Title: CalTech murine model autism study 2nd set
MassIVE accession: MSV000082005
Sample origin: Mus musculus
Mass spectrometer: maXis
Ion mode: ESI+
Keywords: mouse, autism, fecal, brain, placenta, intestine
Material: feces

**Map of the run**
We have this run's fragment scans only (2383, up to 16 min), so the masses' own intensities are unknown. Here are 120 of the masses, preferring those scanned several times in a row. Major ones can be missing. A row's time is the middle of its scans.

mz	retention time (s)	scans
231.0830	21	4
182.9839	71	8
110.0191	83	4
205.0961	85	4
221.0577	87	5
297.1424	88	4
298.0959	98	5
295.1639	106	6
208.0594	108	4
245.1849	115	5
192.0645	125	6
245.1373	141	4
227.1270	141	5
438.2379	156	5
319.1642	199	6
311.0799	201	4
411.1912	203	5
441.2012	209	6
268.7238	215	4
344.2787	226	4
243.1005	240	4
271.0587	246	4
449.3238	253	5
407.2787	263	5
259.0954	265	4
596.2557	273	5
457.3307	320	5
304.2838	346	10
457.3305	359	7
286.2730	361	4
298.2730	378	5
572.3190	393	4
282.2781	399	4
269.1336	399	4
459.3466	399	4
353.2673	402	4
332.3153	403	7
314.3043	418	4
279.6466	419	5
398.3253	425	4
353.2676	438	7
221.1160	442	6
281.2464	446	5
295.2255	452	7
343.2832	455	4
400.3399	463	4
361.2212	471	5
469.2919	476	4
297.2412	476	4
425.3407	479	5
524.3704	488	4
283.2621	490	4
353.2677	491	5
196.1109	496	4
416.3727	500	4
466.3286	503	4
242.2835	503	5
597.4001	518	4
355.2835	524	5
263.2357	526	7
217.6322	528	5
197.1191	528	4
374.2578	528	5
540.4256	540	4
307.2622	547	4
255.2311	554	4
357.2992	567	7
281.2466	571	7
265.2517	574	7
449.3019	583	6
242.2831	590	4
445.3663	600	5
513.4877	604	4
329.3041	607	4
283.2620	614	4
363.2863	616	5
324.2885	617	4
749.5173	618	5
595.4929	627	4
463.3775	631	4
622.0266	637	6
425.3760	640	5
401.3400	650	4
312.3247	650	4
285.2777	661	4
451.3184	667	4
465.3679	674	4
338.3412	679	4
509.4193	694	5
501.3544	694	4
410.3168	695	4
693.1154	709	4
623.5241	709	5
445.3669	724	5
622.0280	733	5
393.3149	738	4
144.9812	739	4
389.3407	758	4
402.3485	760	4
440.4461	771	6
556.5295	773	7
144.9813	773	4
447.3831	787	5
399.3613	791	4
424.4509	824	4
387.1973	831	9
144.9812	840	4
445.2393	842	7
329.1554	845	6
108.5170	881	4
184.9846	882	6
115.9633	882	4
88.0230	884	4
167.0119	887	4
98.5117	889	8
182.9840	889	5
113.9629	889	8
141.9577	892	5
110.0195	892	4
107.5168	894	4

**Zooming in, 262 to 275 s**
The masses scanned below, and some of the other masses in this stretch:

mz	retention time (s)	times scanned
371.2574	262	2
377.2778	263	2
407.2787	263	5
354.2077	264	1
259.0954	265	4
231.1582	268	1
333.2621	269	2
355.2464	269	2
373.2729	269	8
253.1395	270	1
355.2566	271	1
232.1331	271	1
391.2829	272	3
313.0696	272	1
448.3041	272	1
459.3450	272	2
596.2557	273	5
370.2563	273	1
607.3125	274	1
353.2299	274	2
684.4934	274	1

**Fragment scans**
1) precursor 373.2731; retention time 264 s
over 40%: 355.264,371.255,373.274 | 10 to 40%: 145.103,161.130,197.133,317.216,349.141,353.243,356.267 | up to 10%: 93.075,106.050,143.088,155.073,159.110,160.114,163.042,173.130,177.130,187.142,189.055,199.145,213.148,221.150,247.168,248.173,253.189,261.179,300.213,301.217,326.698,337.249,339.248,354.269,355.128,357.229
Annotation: Ion formula C24H37O3+; adduct and structure open.

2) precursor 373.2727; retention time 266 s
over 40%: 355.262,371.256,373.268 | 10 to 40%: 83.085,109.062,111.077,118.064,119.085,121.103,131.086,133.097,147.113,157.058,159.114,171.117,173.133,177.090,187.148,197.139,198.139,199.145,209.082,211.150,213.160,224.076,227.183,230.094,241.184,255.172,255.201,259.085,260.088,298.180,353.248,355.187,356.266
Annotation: Neutral losses: H2O to 355.262. By mass alone: 173.133 C13H17+, 131.086 C10H11+, 119.085 C9H11+, 118.064 C8H8N+, 83.085 C6H11+.

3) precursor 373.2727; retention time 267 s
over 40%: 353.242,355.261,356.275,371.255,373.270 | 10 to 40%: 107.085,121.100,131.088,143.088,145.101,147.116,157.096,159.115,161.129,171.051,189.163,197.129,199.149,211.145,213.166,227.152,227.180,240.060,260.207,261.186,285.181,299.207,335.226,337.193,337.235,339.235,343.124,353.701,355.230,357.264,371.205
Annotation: Ion formula C24H37O3+; adduct and structure open.

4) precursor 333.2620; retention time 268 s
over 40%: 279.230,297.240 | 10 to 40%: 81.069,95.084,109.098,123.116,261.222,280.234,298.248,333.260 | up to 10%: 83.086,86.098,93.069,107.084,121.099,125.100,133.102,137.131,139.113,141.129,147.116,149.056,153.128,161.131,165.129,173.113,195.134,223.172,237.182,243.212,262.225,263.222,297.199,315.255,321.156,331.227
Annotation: Ion C18H37O5+, likely [M+H]+ of C18H36O5; structure open. Estimated probability 0.97. Likely class: Fatty Acyls.
Peaks: 333.260: C18H37O5+ precursor; 297.240: C18H33O3+ (loss of 2 H2O); 279.230: C18H31O2+ (loss of 3 H2O); 161.131: C12H17+; 137.131: C10H17+; 123.116: C9H15+; 95.084: C7H11+; 93.069: C7H9+; 81.069: C6H9+

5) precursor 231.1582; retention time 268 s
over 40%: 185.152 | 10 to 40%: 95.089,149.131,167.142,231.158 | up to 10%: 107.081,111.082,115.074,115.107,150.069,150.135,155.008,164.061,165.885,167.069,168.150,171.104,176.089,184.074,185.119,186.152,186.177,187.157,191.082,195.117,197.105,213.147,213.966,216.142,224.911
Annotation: Ion C12H23O4+, likely [M+H]+ of C12H22O4; structure open. Estimated probability 0.82.
Peaks: 231.158: C12H23O4+ precursor; 213.147: C12H21O3+ (loss of H2O); 185.152: C11H21O2+ (loss of CH2O2); 167.142: C11H19O+ (loss of CH2O2 + H2O); 149.131: C11H17+; 115.074: C6H11O2+ (loss of C6H12O2)

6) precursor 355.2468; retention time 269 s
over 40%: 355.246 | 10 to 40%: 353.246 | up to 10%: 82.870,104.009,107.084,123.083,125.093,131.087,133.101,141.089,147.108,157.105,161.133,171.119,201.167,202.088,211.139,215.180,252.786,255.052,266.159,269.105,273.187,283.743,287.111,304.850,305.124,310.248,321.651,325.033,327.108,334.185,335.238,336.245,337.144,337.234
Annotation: Elutes with scan 4, and the two masses fit one molecule, C18H36O5, as [M+H]+ there and [M+Na]+ here. That would make the ion C18H36NaO5+.

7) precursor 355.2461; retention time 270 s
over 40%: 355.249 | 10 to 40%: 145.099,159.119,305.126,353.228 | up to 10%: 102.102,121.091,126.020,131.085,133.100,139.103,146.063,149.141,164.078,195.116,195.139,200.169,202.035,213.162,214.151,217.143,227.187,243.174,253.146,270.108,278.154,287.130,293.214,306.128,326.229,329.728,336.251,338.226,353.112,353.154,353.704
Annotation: Comes out with scan 4, and together they fit one molecule, C18H36O5, as [M+H]+ there and [M+Na]+ here. From this scan alone: By mass alone: 133.100 C10H13+, 131.085 C10H11+, 102.102 C4H12N3+.

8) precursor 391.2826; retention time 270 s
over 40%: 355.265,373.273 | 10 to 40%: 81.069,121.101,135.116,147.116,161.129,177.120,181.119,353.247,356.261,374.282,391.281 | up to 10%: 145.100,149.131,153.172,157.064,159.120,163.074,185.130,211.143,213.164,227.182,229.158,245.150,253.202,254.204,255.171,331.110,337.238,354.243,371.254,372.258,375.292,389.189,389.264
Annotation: Ion formula C24H39O4+; adduct and structure open. A better scan would help confirm this.

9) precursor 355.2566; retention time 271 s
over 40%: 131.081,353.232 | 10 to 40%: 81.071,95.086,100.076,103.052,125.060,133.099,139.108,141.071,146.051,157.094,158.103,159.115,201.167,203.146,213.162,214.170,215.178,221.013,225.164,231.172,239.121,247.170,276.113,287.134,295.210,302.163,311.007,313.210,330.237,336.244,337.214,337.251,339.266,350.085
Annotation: Neutral losses: C3H6 to 313.210. By mass alone: 131.081 C5H11N2O2+, 125.060 C7H9O2+, 100.076 C5H10NO+, 95.086 C7H11+.

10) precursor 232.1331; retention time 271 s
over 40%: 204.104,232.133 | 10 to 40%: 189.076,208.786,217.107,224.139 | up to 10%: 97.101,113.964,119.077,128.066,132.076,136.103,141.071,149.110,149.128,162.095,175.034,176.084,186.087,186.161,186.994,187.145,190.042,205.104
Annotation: Tentative composition C14H18NO2+.

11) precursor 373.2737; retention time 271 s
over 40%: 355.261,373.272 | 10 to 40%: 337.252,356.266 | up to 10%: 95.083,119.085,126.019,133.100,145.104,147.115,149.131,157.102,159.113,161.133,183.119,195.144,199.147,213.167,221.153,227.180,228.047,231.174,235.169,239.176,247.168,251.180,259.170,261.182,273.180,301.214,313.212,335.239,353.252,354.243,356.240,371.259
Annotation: Ion formula C24H37O3+; adduct and structure open. Estimated probability 0.97. Likely class: Steroids and steroid derivatives. A better scan would help confirm this.
Peaks: 373.272: C24H37O3+ precursor; 355.261: C24H35O2+ (loss of H2O); 337.252: C24H33O+ (loss of 2 H2O); 247.168: C16H23O2+ (loss of C8H14O); 231.174: C16H23O+ (loss of C8H14O2); 199.147: C15H19+ (loss of C9H18O3); 161.133: C12H17+; 119.085: C9H11+

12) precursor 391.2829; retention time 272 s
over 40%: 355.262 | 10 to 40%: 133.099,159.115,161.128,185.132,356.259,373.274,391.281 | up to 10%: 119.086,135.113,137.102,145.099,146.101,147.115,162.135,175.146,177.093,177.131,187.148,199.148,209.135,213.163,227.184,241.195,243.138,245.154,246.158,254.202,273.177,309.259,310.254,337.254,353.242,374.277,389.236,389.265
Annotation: Ion formula C24H39O4+; adduct and structure open. A better scan would help confirm this. Estimated probability 0.98.
Peaks: 391.281: C24H39O4+ precursor; 373.274: C24H37O3+ (loss of H2O); 355.262: C24H35O2+ (loss of 2 H2O); 241.195: C18H25+ (loss of C6H14O4); 213.163: C16H21+ (loss of C8H18O4); 199.148: C15H19+ (loss of C9H20O4); 185.132: C14H17+

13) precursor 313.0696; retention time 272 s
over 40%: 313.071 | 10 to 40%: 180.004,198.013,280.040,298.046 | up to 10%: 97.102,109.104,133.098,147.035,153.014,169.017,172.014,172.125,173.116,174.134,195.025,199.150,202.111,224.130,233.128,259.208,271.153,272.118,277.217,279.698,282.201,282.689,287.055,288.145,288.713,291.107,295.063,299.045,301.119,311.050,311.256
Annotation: Ion formula C17H13O6+; adduct and structure open.

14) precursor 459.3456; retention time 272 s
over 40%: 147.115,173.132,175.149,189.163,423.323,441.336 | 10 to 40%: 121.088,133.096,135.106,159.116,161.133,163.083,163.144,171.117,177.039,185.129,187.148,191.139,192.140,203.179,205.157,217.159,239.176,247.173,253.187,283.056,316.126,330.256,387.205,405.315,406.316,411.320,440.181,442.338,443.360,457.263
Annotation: Ion formula C29H47O4+; adduct and structure open.

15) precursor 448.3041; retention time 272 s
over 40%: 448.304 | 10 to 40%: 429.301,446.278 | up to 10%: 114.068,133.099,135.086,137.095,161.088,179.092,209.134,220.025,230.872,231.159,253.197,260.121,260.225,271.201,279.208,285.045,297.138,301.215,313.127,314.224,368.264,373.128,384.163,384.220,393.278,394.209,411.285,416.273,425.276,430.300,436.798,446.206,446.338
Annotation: Tentative composition C26H42NO5+.

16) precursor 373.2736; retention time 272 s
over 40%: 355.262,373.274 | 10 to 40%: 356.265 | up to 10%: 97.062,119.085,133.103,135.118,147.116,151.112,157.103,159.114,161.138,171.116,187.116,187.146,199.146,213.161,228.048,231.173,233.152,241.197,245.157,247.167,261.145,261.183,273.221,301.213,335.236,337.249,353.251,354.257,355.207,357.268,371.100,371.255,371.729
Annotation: [M+H-2H2O]+ of C24H40O5; a weak lead is cholic acid, CC(CCC(=O)O)C1CCC2C3C(O)CC4CC(O)CCC4(C)C3CC(O)C12C or something close to it. Estimated probability 0.54. Likely class: Steroids and steroid derivatives.
Peaks: 373.274: C24H37O3+ precursor; 355.262: C24H35O2+ (loss of H2O); 337.249: C24H33O+ (loss of 2 H2O); 301.213: C20H29O2+ (loss of C4H8O); 273.221: C19H29O+ (loss of C5H8O2); 261.183: C17H25O2+ (loss of C7H12O); 247.167: C16H23O2+ (loss of C8H14O); 233.152: C15H21O2+ (loss of C9H16O); 231.173: C16H23O+ (loss of C8H14O2); 187.146: C14H19+ (loss of C10H18O3); 171.116: C13H15+; 151.112: C10H15O+; 147.116: C11H15+; 119.085: C9H11+

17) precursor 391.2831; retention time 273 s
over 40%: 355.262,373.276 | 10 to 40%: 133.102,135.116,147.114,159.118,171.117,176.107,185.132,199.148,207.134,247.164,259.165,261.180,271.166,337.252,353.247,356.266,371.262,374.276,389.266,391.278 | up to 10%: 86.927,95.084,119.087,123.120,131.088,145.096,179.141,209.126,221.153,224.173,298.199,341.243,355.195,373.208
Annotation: Ion formula C24H39O4+; adduct and structure open. A better scan would help confirm this.

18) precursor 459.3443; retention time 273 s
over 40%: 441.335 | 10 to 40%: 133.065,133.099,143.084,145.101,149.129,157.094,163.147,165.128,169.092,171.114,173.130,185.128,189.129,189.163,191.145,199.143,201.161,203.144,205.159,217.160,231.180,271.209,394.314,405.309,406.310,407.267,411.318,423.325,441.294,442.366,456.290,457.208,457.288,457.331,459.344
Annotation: Ion formula C29H47O4+; adduct and structure open. A better scan would help confirm this.

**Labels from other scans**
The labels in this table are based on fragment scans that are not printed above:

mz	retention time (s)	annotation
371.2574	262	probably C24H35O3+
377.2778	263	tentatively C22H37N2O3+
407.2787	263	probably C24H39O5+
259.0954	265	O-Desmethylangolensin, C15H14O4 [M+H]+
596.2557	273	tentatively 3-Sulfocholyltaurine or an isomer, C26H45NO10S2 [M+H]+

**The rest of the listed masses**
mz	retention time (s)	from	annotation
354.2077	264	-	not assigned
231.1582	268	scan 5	probably C12H22O4 [M+H]+
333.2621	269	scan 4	probably C18H36O5 [M+H]+
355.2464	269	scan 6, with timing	probably [M+Na]+ of the molecule that gives 333.2621 (C18H36O5)
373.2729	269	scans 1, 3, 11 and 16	tentatively cholic acid or an isomer, C24H40O5 [M+H-2H2O]+
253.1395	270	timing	probably [M+Na]+ of the molecule that gives 231.1582 (C12H22O4)
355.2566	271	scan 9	not assigned
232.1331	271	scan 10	tentatively C14H18NO2+
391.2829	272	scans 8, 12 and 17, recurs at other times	probably C24H39O4+ (perhaps background, or a peak's tail)
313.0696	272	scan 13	probably C17H13O6+
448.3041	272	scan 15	tentatively C26H42NO5+
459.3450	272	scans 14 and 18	probably C29H47O4+
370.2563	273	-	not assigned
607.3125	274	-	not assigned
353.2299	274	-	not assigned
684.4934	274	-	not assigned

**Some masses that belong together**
- At 268 s, 2 masses probably come from one molecule, C12H22O4: 231.1582 [M+H]+ and 253.1395 [M+Na]+.
- At 269 s, 2 masses probably come from one molecule, C18H36O5: 333.2621 [M+H]+ and 355.2464 [M+Na]+.